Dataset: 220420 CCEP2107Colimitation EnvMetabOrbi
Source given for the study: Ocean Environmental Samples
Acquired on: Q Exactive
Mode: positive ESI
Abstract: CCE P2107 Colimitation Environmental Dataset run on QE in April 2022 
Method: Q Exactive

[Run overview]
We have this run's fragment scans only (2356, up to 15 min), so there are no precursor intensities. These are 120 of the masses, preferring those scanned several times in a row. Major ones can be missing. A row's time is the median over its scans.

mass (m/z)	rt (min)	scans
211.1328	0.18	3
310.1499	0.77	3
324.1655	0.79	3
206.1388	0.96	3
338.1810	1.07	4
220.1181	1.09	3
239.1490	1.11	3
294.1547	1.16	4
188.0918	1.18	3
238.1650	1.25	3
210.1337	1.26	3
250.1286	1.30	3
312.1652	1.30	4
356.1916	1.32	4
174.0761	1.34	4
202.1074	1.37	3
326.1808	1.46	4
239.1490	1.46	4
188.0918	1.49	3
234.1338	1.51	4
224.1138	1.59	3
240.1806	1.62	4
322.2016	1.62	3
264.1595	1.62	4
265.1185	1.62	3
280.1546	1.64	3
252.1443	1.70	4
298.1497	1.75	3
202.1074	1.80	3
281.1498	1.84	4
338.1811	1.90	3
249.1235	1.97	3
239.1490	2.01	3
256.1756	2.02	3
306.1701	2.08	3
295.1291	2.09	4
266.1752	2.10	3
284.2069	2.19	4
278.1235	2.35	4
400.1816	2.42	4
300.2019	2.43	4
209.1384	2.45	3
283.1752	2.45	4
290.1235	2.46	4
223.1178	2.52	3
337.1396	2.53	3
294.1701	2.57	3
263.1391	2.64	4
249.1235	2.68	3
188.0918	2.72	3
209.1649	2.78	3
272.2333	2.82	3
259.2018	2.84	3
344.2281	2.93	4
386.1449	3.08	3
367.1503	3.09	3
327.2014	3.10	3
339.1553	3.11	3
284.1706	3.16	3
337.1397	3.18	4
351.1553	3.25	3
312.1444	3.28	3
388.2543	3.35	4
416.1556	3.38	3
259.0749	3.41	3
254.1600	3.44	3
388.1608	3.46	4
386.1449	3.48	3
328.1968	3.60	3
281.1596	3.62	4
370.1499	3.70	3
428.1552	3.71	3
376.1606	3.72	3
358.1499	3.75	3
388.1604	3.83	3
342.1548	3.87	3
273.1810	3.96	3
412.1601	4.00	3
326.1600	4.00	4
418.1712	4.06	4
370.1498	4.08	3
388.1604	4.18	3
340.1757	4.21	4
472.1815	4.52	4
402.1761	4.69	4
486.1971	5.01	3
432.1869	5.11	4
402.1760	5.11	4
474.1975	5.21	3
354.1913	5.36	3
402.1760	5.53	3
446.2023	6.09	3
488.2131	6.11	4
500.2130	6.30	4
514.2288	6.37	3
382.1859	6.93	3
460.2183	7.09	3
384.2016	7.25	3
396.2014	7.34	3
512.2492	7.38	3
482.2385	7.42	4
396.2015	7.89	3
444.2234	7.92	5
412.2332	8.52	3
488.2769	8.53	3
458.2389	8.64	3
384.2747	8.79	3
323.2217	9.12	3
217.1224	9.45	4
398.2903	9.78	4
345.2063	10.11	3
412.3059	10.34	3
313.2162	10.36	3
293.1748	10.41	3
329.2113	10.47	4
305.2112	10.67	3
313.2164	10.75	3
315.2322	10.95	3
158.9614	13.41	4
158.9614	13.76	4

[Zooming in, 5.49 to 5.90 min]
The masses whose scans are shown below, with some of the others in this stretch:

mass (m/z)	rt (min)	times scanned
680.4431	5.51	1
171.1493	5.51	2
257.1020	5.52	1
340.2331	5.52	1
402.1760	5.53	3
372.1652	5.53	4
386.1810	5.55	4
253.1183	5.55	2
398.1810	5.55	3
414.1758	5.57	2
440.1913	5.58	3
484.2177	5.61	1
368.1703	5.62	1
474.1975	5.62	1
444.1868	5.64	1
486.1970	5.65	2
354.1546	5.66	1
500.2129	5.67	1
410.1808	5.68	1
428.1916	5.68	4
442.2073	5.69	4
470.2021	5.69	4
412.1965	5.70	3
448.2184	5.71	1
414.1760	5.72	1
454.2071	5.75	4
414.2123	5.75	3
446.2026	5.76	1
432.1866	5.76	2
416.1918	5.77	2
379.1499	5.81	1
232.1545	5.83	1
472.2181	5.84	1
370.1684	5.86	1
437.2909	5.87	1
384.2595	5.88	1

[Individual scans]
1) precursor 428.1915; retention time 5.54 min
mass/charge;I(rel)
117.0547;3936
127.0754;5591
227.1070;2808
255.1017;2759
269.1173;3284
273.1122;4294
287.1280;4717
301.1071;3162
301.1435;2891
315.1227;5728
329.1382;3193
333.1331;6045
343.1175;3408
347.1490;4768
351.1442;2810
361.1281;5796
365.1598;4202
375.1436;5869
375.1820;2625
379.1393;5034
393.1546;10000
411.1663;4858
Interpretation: C20H30NO9+; most likely C20H26O9 as [M+NH4]+. No structure assigned.
Peaks: 117.0547 C5H9O3+ | 127.0754 C7H11O2+ | 227.1070 C15H15O2+ | 269.1173 C17H17O3+ | 287.1280 C17H19O4+ | 301.1071 C17H17O5+ | 301.1435 C18H21O4+ | 315.1227 C18H19O5+ | 329.1382 C19H21O5+ | 333.1331 C18H21O6+ | 343.1175 C19H19O6+ | 347.1490 C19H23O6+ | 351.1442 C18H23O7+ (loss of C2H7NO2) | 361.1281 C19H21O7+ | 365.1598 C19H25O7+ (loss of CH5NO2) | 375.1436 C20H23O7+ (loss of 2 H2O + NH3) | 379.1393 C19H23O8+ | 393.1546 C20H25O8+ (loss of H2O + NH3) | 411.1663 C20H27O9+ (loss of NH3)

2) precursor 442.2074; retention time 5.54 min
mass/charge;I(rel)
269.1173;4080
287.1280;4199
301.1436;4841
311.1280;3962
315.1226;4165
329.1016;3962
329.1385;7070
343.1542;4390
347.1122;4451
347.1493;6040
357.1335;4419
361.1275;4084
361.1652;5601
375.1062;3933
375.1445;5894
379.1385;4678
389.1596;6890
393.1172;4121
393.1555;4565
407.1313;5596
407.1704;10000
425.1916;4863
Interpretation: C21H32NO9+; most likely C21H28O9 as [M+NH4]+. No structure assigned.
Peaks: 301.1436 C18H21O4+ | 311.1280 C19H19O4+ | 315.1226 C18H19O5+ | 329.1016 C18H17O6+ | 329.1385 C19H21O5+ | 343.1542 C20H23O5+ | 347.1122 C18H19O7+ | 347.1493 C19H23O6+ | 357.1335 C20H21O6+ | 361.1275 C19H21O7+ | 361.1652 C20H25O6+ | 375.1445 C20H23O7+ | 379.1385 C19H23O8+ | 389.1596 C21H25O7+ (loss of 2 H2O + NH3) | 393.1555 C20H25O8+ | 407.1704 C21H27O8+ (loss of H2O + NH3)

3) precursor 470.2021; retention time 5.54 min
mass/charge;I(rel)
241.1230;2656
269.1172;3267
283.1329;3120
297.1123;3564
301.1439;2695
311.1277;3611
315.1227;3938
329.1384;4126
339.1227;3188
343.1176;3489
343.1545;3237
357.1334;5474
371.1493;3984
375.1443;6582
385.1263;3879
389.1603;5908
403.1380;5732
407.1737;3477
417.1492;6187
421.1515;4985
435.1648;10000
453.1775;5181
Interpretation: C22H32NO10+; most likely C22H28O10 as [M+NH4]+. No structure assigned.
Peaks: 241.1230 C16H17O2+ | 301.1439 C18H21O4+ | 311.1277 C19H19O4+ | 329.1384 C19H21O5+ | 339.1227 C20H19O5+ | 343.1176 C19H19O6+ | 343.1545 C20H23O5+ | 357.1334 C20H21O6+ | 371.1493 C21H23O6+ | 375.1443 C20H23O7+ | 389.1603 C21H25O7+ | 403.1380 C21H23O8+ | 435.1648 C22H27O9+ (loss of H2O + NH3)

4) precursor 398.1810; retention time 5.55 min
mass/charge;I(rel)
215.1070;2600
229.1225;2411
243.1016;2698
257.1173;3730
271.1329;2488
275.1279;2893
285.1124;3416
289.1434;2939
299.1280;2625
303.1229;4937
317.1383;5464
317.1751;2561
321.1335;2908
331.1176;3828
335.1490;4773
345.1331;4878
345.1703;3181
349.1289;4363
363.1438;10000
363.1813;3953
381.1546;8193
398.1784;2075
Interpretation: C19H28NO8+; most likely C19H24O8 as [M+NH4]+. No structure assigned.
Peaks: 215.1070 C14H15O2+ | 229.1225 C15H17O2+ | 257.1173 C16H17O3+ | 271.1329 C17H19O3+ | 275.1279 C16H19O4+ | 285.1124 C17H17O4+ | 289.1434 C17H21O4+ | 299.1280 C18H19O4+ | 303.1229 C17H19O5+ | 317.1383 C18H21O5+ | 321.1335 C17H21O6+ (loss of C2H7NO2) | 331.1176 C18H19O6+ | 335.1490 C18H23O6+ (loss of CH5NO2) | 345.1331 C19H21O6+ (loss of 2 H2O + NH3) | 349.1289 C18H21O7+ | 363.1438 C19H23O7+ (loss of H2O + NH3) | 381.1546 C19H25O8+ (loss of NH3) | 398.1784 precursor

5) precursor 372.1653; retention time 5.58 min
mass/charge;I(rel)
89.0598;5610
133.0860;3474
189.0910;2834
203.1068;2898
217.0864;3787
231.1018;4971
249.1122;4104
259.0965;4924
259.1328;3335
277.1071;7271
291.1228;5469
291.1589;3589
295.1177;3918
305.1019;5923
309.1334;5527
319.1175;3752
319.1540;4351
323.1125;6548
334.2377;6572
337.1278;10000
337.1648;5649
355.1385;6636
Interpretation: C17H26NO8+; most likely C17H22O8 as [M+NH4]+. No structure assigned.
Peaks: 89.0598 C4H9O2+ | 133.0860 C6H13O3+ | 189.0910 C12H13O2+ | 203.1068 C13H15O2+ | 231.1018 C14H15O3+ | 249.1122 C14H17O4+ | 259.0965 C15H15O4+ | 259.1328 C16H19O3+ | 277.1071 C15H17O5+ | 291.1228 C16H19O5+ | 295.1177 C15H19O6+ (loss of C2H7NO2) | 305.1019 C16H17O6+ | 309.1334 C16H21O6+ (loss of CH5NO2) | 319.1175 C17H19O6+ (loss of 2 H2O + NH3) | 323.1125 C16H19O7+ | 337.1278 C17H21O7+ (loss of H2O + NH3) | 355.1385 C17H23O8+ (loss of NH3)

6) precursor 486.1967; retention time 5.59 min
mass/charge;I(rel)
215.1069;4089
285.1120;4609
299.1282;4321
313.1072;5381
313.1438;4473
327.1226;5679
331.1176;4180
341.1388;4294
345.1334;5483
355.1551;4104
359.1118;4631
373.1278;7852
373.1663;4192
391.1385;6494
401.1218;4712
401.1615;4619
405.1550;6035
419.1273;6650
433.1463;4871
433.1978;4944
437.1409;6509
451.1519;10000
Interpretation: C22H32NO11+; most likely C22H28O11 as [M+NH4]+. No structure assigned.

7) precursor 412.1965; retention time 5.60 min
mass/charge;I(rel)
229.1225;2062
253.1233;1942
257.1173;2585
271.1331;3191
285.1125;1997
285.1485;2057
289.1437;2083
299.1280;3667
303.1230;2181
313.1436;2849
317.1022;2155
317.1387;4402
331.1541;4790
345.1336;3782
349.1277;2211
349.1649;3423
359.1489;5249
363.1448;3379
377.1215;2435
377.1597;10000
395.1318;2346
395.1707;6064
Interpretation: C20H30NO8+; most likely C20H26O8 as [M+NH4]+. No structure assigned.
Peaks: 229.1225 C15H17O2+ | 253.1233 C17H17O2+ | 271.1331 C17H19O3+ | 285.1125 C17H17O4+ | 285.1485 C18H21O3+ | 289.1437 C17H21O4+ | 299.1280 C18H19O4+ | 303.1230 C17H19O5+ | 313.1436 C19H21O4+ | 317.1022 C17H17O6+ | 317.1387 C18H21O5+ | 331.1541 C19H23O5+ | 345.1336 C19H21O6+ | 349.1277 C18H21O7+ | 349.1649 C19H25O6+ (loss of CH5NO2) | 359.1489 C20H23O6+ (loss of 2 H2O + NH3) | 363.1448 C19H23O7+ | 377.1597 C20H25O7+ (loss of H2O + NH3) | 395.1707 C20H27O8+ (loss of NH3)

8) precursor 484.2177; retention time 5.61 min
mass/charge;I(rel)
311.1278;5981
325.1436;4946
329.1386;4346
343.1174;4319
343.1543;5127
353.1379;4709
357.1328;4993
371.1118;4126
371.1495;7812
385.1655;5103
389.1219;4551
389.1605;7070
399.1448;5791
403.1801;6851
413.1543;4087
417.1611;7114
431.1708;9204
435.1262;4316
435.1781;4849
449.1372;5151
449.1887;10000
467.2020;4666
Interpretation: C23H34NO10+; most likely C23H30O10 as [M+NH4]+. No structure assigned.

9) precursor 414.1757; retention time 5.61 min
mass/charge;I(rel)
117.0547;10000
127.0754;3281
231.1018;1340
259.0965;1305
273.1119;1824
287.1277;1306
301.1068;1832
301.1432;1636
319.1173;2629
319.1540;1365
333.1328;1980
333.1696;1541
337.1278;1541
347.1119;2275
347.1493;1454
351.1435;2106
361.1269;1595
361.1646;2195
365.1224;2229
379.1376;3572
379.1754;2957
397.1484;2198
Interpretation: C19H28NO9+; most likely C19H24O9 as [M+NH4]+. No structure assigned.
Peaks: 117.0547 C5H9O3+ | 127.0754 C7H11O2+ | 231.1018 C14H15O3+ | 273.1119 C16H17O4+ | 287.1277 C17H19O4+ | 301.1068 C17H17O5+ | 301.1432 C18H21O4+ | 319.1173 C17H19O6+ | 319.1540 C18H23O5+ (loss of CH5NO4) | 333.1328 C18H21O6+ | 337.1278 C17H21O7+ (loss of C2H7NO2) | 347.1119 C18H19O7+ | 351.1435 C18H23O7+ (loss of CH5NO2) | 365.1224 C18H21O8+

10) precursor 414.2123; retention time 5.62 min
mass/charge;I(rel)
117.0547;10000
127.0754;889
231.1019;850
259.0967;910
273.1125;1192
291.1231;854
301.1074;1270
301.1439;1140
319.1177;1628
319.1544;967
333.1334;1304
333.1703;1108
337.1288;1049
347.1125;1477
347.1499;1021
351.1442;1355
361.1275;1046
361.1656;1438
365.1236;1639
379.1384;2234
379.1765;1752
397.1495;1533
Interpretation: C20H32NO8+; most likely C20H28O8 as [M+NH4]+. No structure assigned.
Peaks: 117.0547 C5H9O3+ | 127.0754 C7H11O2+ | 301.1074 C17H17O5+ | 301.1439 C18H21O4+ | 319.1177 C17H19O6+ | 319.1544 C18H23O5+ | 333.1334 C18H21O6+ | 333.1703 C19H25O5+ | 337.1288 C17H21O7+ | 347.1499 C19H23O6+ | 351.1442 C18H23O7+ | 361.1656 C20H25O6+ (loss of 2 H2O + NH3) | 379.1765 C20H27O7+ (loss of H2O + NH3)

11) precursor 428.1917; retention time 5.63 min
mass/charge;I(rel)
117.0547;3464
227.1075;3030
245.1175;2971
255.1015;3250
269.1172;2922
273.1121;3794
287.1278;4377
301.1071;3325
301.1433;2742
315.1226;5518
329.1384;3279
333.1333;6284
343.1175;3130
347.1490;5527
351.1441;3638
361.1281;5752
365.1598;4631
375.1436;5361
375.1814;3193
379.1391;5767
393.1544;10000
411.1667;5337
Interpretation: C20H30NO9+; most likely C20H26O9 as [M+NH4]+. No structure assigned.
Peaks: 117.0547 C5H9O3+ | 227.1075 C15H15O2+ | 245.1175 C15H17O3+ | 269.1172 C17H17O3+ | 287.1278 C17H19O4+ | 301.1071 C17H17O5+ | 301.1433 C18H21O4+ | 315.1226 C18H19O5+ | 329.1384 C19H21O5+ | 333.1333 C18H21O6+ | 343.1175 C19H19O6+ | 347.1490 C19H23O6+ | 351.1441 C18H23O7+ (loss of C2H7NO2) | 361.1281 C19H21O7+ | 365.1598 C19H25O7+ (loss of CH5NO2) | 375.1436 C20H23O7+ (loss of 2 H2O + NH3) | 379.1391 C19H23O8+ | 393.1544 C20H25O8+ (loss of H2O + NH3)

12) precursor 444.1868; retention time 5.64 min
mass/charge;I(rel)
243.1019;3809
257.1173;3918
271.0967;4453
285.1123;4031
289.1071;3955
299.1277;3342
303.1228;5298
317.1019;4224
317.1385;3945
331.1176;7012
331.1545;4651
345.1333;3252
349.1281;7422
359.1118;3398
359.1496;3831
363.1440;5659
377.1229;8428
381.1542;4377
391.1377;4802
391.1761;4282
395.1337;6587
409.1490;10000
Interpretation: C20H30NO10+; most likely C20H26O10 as [M+NH4]+. No structure assigned.
Peaks: 243.1019 C15H15O3+ | 285.1123 C17H17O4+ | 299.1277 C18H19O4+ | 303.1228 C17H19O5+ | 317.1019 C17H17O6+ | 317.1385 C18H21O5+ | 331.1176 C18H19O6+ | 331.1545 C19H23O5+ | 345.1333 C19H21O6+ | 349.1281 C18H21O7+ | 359.1118 C19H19O7+ | 363.1440 C19H23O7+ | 377.1229 C19H21O8+ | 381.1542 C19H25O8+ (loss of CH5NO2) | 395.1337 C19H23O9+ | 409.1490 C20H25O9+ (loss of H2O + NH3)

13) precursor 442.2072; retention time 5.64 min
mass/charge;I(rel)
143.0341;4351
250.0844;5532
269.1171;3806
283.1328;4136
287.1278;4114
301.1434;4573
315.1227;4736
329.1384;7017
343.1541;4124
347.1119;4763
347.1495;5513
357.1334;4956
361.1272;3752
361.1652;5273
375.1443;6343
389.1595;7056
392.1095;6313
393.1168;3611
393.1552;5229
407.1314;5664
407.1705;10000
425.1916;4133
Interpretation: C21H32NO9+; most likely C21H28O9 as [M+NH4]+. No structure assigned.
Peaks: 143.0341 C6H7O4+ | 250.0844 C13H14O5+• | 283.1328 C18H19O3+ | 301.1434 C18H21O4+ | 315.1227 C18H19O5+ | 329.1384 C19H21O5+ | 343.1541 C20H23O5+ | 347.1119 C18H19O7+ | 347.1495 C19H23O6+ | 357.1334 C20H21O6+ | 361.1652 C20H25O6+ | 375.1443 C20H23O7+ | 389.1595 C21H25O7+ (loss of 2 H2O + NH3) | 393.1552 C20H25O8+ | 407.1705 C21H27O8+ (loss of H2O + NH3)

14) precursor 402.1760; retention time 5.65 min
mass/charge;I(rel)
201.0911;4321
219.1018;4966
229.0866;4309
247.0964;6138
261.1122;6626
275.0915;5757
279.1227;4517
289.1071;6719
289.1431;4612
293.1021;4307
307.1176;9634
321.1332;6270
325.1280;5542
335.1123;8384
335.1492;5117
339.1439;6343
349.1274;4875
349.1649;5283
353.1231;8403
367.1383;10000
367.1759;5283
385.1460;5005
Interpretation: C18H28NO9+; most likely C18H24O9 as [M+NH4]+. No structure assigned.
Peaks: 201.0911 C13H13O2+ | 219.1018 C13H15O3+ | 261.1122 C15H17O4+ | 275.0915 C15H15O5+ | 279.1227 C15H19O5+ | 289.1071 C16H17O5+ | 289.1431 C17H21O4+ | 293.1021 C15H17O6+ | 307.1176 C16H19O6+ | 321.1332 C17H21O6+ | 325.1280 C16H21O7+ (loss of C2H7NO2) | 335.1123 C17H19O7+ | 339.1439 C17H23O7+ (loss of CH5NO2) | 353.1231 C17H21O8+ | 367.1383 C18H23O8+ (loss of H2O + NH3)

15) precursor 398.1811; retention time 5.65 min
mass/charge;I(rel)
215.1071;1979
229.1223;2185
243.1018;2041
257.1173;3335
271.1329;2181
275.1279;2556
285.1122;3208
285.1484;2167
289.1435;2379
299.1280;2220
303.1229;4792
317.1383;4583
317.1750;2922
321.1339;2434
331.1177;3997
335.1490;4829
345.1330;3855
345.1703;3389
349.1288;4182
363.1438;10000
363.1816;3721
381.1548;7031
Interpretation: C19H28NO8+; most likely C19H24O8 as [M+NH4]+. No structure assigned.
Peaks: 215.1071 C14H15O2+ | 229.1223 C15H17O2+ | 257.1173 C16H17O3+ | 271.1329 C17H19O3+ | 275.1279 C16H19O4+ | 285.1122 C17H17O4+ | 285.1484 C18H21O3+ | 289.1435 C17H21O4+ | 299.1280 C18H19O4+ | 303.1229 C17H19O5+ | 317.1383 C18H21O5+ | 321.1339 C17H21O6+ (loss of C2H7NO2) | 331.1177 C18H19O6+ | 335.1490 C18H23O6+ (loss of CH5NO2) | 345.1330 C19H21O6+ (loss of 2 H2O + NH3) | 349.1288 C18H21O7+ | 363.1438 C19H23O7+ (loss of H2O + NH3) | 381.1548 C19H25O8+ (loss of NH3)

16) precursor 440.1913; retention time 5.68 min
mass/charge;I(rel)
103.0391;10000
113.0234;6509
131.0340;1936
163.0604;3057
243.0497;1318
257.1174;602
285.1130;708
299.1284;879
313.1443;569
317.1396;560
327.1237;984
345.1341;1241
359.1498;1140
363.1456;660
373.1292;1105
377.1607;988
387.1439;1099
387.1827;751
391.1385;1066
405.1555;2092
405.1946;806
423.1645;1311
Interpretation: C21H30NO9+; most likely C21H26O9 as [M+NH4]+. No structure assigned.
Peaks: 103.0391 C4H7O3+ | 113.0234 C5H5O3+ | 131.0340 C5H7O4+ | 163.0604 C6H11O5+ | 243.0497 C10H11O7+ | 257.1174 C16H17O3+ | 299.1284 C18H19O4+ | 313.1443 C19H21O4+ | 317.1396 C18H21O5+ | 327.1237 C19H19O5+ | 345.1341 C19H21O6+ | 359.1498 C20H23O6+ | 373.1292 C20H21O7+ | 377.1607 C20H25O7+ (loss of CH5NO2) | 387.1439 C21H23O7+ (loss of 2 H2O + NH3) | 391.1385 C20H23O8+ | 405.1555 C21H25O8+ (loss of H2O + NH3) | 423.1645 C21H27O9+ (loss of NH3)

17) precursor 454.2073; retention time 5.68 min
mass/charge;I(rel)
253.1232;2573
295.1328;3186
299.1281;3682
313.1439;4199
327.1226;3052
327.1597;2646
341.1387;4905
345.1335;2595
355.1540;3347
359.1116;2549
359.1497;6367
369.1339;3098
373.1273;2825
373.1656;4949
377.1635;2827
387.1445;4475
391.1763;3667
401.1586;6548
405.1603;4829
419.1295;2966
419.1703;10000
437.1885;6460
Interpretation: C22H32NO9+; most likely C22H28O9 as [M+NH4]+. No structure assigned.
Peaks: 295.1328 C19H19O3+ | 313.1439 C19H21O4+ | 327.1226 C19H19O5+ | 327.1597 C20H23O4+ | 341.1387 C20H21O5+ | 345.1335 C19H21O6+ | 355.1540 C21H23O5+ | 359.1497 C20H23O6+ | 369.1339 C21H21O6+ | 373.1656 C21H25O6+ | 387.1445 C21H23O7+ | 391.1763 C21H27O7+ (loss of CH5NO2) | 419.1703 C22H27O8+ (loss of H2O + NH3)

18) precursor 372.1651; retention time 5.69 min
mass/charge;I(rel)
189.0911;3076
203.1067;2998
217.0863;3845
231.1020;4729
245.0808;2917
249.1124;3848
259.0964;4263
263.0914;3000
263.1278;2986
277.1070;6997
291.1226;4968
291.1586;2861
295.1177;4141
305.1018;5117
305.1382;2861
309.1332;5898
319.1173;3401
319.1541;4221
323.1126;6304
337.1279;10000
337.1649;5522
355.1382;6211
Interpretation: C17H26NO8+; most likely C17H22O8 as [M+NH4]+. No structure assigned.
Peaks: 189.0911 C12H13O2+ | 203.1067 C13H15O2+ | 231.1020 C14H15O3+ | 245.0808 C14H13O4+ | 249.1124 C14H17O4+ | 259.0964 C15H15O4+ | 263.0914 C14H15O5+ | 263.1278 C15H19O4+ | 277.1070 C15H17O5+ | 291.1226 C16H19O5+ | 295.1177 C15H19O6+ (loss of C2H7NO2) | 305.1018 C16H17O6+ | 309.1332 C16H21O6+ (loss of CH5NO2) | 319.1173 C17H19O6+ (loss of 2 H2O + NH3) | 323.1126 C16H19O7+ | 337.1279 C17H21O7+ (loss of H2O + NH3) | 355.1382 C17H23O8+ (loss of NH3)

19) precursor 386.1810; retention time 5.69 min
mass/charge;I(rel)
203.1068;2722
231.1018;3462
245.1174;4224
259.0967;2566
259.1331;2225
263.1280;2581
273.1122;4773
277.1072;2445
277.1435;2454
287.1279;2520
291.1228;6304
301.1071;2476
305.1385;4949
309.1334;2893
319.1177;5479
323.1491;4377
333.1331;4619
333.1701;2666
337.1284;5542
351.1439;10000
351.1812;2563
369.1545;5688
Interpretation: C18H28NO8+; most likely C18H24O8 as [M+NH4]+. No structure assigned.
Peaks: 203.1068 C13H15O2+ | 245.1174 C15H17O3+ | 259.0967 C15H15O4+ | 259.1331 C16H19O3+ | 263.1280 C15H19O4+ | 273.1122 C16H17O4+ | 277.1072 C15H17O5+ | 277.1435 C16H21O4+ | 287.1279 C17H19O4+ | 291.1228 C16H19O5+ | 301.1071 C17H17O5+ | 305.1385 C17H21O5+ | 309.1334 C16H21O6+ (loss of C2H7NO2) | 319.1177 C17H19O6+ | 323.1491 C17H23O6+ (loss of CH5NO2) | 333.1331 C18H21O6+ (loss of 2 H2O + NH3) | 337.1284 C17H21O7+ | 351.1439 C18H23O7+ (loss of H2O + NH3) | 369.1545 C18H25O8+ (loss of NH3)

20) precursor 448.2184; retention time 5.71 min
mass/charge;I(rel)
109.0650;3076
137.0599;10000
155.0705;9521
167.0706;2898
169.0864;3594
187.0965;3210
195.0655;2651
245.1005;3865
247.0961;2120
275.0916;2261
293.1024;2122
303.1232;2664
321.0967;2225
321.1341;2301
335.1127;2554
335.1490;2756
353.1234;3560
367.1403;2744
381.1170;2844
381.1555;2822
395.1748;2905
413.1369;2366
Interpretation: Ion formula probably C20H34NO10+.
Peaks: 109.0650 C7H9O+ | 137.0599 C8H9O2+ | 155.0705 C8H11O3+ | 167.0706 C9H11O3+ | 169.0864 C9H13O3+ | 187.0965 C9H15O4+ | 195.0655 C10H11O4+ | 303.1232 C17H19O5+ | 321.1341 C17H21O6+ | 335.1127 C17H19O7+ | 335.1490 C18H23O6+ | 353.1234 C17H21O8+ | 381.1555 C19H25O8+

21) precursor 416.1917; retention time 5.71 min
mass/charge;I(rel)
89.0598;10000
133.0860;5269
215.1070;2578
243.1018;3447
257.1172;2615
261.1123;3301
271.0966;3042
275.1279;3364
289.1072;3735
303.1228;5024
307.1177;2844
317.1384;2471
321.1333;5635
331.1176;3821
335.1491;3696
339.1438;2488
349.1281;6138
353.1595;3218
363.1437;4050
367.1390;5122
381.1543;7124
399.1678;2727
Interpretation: Ion formula C19H30NO9+; adduct and structure open.
Peaks: 89.0598 C4H9O2+ | 133.0860 C6H13O3+ | 215.1070 C14H15O2+ | 257.1172 C16H17O3+ | 271.0966 C16H15O4+ | 275.1279 C16H19O4+ | 289.1072 C16H17O5+ | 303.1228 C17H19O5+ | 307.1177 C16H19O6+ | 317.1384 C18H21O5+ | 321.1333 C17H21O6+ | 331.1176 C18H19O6+ | 335.1491 C18H23O6+ | 339.1438 C17H23O7+ (loss of C2H7NO2) | 349.1281 C18H21O7+ | 353.1595 C18H25O7+ (loss of CH5NO2) | 363.1437 C19H23O7+ (loss of 2 H2O + NH3) | 367.1390 C18H23O8+ | 381.1543 C19H25O8+ (loss of H2O + NH3)

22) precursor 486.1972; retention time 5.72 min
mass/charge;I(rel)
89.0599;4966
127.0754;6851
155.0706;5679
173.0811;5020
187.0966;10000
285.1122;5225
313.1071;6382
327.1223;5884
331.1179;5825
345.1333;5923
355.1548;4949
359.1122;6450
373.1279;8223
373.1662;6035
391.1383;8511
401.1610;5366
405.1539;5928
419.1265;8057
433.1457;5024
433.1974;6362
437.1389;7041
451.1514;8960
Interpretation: C22H32NO11+; most likely C22H28O11 as [M+NH4]+. No structure assigned.
Peaks: 89.0599 C4H9O2+ | 127.0754 C7H11O2+ | 155.0706 C8H11O3+ | 173.0811 C8H13O4+ | 187.0966 C9H15O4+ | 327.1223 C19H19O5+ | 345.1333 C19H21O6+ | 355.1548 C21H23O5+ | 359.1122 C19H19O7+ | 373.1279 C20H21O7+ | 391.1383 C20H23O8+ | 405.1539 C21H25O8+

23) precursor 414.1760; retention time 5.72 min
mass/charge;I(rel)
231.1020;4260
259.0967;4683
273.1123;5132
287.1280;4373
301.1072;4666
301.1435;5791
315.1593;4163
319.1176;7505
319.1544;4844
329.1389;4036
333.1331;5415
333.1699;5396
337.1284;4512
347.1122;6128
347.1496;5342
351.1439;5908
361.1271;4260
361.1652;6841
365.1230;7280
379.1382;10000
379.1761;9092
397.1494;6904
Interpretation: C19H28NO9+; most likely C19H24O9 as [M+NH4]+. No structure assigned.
Peaks: 231.1020 C14H15O3+ | 273.1123 C16H17O4+ | 287.1280 C17H19O4+ | 301.1072 C17H17O5+ | 301.1435 C18H21O4+ | 319.1176 C17H19O6+ | 319.1544 C18H23O5+ (loss of CH5NO4) | 333.1331 C18H21O6+ | 337.1284 C17H21O7+ (loss of C2H7NO2) | 347.1122 C18H19O7+ | 351.1439 C18H23O7+ (loss of CH5NO2) | 365.1230 C18H21O8+ | 379.1382 C19H23O8+ (loss of H2O + NH3) | 397.1494 C19H25O9+ (loss of NH3)

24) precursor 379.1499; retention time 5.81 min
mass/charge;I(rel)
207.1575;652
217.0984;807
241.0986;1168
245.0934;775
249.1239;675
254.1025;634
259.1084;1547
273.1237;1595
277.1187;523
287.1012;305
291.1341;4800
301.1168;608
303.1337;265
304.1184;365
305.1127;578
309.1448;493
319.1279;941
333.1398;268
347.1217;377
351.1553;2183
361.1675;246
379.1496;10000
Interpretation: Ion formula probably C18H23N2O7+.
Peaks: 249.1239 C13H17N2O3+ | 254.1025 C12H16NO5+ | 259.1084 C14H15N2O3+ | 273.1237 C15H17N2O3+ | 277.1187 C14H17N2O4+ | 291.1341 C15H19N2O4+ (loss of C3H4O3) | 301.1168 C13H19NO7+• | 303.1337 C16H19N2O4+ (loss of C2H4O3) | 304.1184 C16H18NO5+ (loss of C2H5NO2) | 305.1127 C15H17N2O5+ (loss of C3H6O2) | 309.1448 C15H21N2O5+ (loss of C3H2O2) | 351.1553 C17H23N2O6+ (loss of CO) | 379.1496 precursor

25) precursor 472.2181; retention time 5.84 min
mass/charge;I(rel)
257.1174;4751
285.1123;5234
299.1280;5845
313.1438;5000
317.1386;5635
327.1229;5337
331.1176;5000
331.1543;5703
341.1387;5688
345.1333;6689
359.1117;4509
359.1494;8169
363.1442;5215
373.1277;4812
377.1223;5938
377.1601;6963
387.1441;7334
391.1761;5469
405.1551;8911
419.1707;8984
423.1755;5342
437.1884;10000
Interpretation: C22H34NO10+; most likely C22H30O10 as [M+NH4]+. No structure assigned.
Peaks: 257.1174 C16H17O3+ | 313.1438 C19H21O4+ | 327.1229 C19H19O5+ | 331.1543 C19H23O5+ | 341.1387 C20H21O5+ | 345.1333 C19H21O6+ | 359.1494 C20H23O6+ | 363.1442 C19H23O7+ | 373.1277 C20H21O7+ | 377.1223 C19H21O8+ | 377.1601 C20H25O7+ | 387.1441 C21H23O7+ | 391.1761 C21H27O7+ | 405.1551 C21H25O8+ | 419.1707 C22H27O8+ (loss of 2 H2O + NH3)

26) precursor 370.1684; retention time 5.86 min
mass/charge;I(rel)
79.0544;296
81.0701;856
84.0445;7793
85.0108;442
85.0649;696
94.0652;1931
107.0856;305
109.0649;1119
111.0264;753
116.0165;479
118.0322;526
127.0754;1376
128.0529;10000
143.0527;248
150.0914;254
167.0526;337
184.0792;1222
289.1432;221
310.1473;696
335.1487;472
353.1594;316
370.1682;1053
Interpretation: C18H28NO5S+; most likely C18H27NO5S as [M+H]+. No structure assigned.
Peaks: 81.0701 C6H9+ | 84.0445 C4H6NO+ | 85.0108 C4H5S+ | 85.0649 C5H9O+ | 94.0652 C6H8N+ | 109.0649 C7H9O+ | 111.0264 C6H7S+ | 116.0165 C4H6NOS+ | 118.0322 C4H8NOS+ | 127.0754 C7H11O2+ | 128.0529 C6H10NS+ | 184.0792 C9H14NOS+ | 310.1473 C16H24NO3S+ (loss of C2H4O2) | 370.1682 precursor

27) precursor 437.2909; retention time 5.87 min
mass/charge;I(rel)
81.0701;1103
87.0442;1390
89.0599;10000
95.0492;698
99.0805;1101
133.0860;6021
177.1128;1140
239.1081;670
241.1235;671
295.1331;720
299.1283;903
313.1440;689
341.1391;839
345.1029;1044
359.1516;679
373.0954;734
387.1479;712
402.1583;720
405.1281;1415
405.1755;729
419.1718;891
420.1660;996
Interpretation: Ion formula probably C25H41O6+.
Peaks: 81.0701 C6H9+ | 87.0442 C4H7O2+ | 95.0492 C6H7O+ | 99.0805 C6H11O+

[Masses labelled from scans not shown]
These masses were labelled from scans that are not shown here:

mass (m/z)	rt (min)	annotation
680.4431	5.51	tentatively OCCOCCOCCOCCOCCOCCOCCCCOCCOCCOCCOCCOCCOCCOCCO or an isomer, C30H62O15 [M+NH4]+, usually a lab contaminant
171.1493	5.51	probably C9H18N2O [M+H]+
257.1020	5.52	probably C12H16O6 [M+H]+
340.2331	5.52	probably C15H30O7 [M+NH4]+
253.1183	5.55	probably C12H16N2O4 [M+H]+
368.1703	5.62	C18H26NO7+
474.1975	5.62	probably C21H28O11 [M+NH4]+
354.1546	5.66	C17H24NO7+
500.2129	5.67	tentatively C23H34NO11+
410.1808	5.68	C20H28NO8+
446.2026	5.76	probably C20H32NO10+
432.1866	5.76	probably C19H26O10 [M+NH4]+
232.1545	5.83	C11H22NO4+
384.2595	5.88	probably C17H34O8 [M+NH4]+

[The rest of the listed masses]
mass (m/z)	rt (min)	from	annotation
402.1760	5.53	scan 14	probably C18H24O9 [M+NH4]+
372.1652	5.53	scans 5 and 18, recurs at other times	probably C17H22O8 [M+NH4]+ (perhaps background, or a peak's tail)
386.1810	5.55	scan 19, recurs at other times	probably C18H24O8 [M+NH4]+ (perhaps background, or a peak's tail)
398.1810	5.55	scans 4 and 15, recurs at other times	probably C19H24O8 [M+NH4]+ (perhaps background, or a peak's tail)
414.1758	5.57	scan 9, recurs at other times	probably C19H24O9 [M+NH4]+ (perhaps background, or a peak's tail)
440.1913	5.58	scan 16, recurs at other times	probably C21H26O9 [M+NH4]+ (perhaps background, or a peak's tail)
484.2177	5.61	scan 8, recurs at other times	probably C23H30O10 [M+NH4]+ (perhaps background, or a peak's tail)
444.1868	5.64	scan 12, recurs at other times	probably C20H26O10 [M+NH4]+ (perhaps background, or a peak's tail)
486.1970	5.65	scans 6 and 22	probably C22H28O11 [M+NH4]+
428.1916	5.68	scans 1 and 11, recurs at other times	probably C20H26O9 [M+NH4]+ (perhaps background, or a peak's tail)
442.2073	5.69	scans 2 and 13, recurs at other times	probably C21H28O9 [M+NH4]+ (perhaps background, or a peak's tail)
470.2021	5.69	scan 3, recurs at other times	probably C22H28O10 [M+NH4]+ (perhaps background, or a peak's tail)
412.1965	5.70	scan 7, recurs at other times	probably C20H26O8 [M+NH4]+ (perhaps background, or a peak's tail)
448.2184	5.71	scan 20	tentatively C20H34NO10+
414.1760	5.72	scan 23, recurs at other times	probably C19H24O9 [M+NH4]+ (perhaps background, or a peak's tail)
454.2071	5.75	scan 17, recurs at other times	probably C22H28O9 [M+NH4]+ (perhaps background, or a peak's tail)
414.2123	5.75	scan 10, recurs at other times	probably C20H28O8 [M+NH4]+ (perhaps background, or a peak's tail)
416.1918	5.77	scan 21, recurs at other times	C19H30NO9+ (perhaps background, or a peak's tail)
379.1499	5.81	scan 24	tentatively C18H23N2O7+
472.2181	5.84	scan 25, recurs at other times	probably C22H30O10 [M+NH4]+ (perhaps background, or a peak's tail)
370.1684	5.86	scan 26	probably C18H27NO5S [M+H]+
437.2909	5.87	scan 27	tentatively C25H41O6+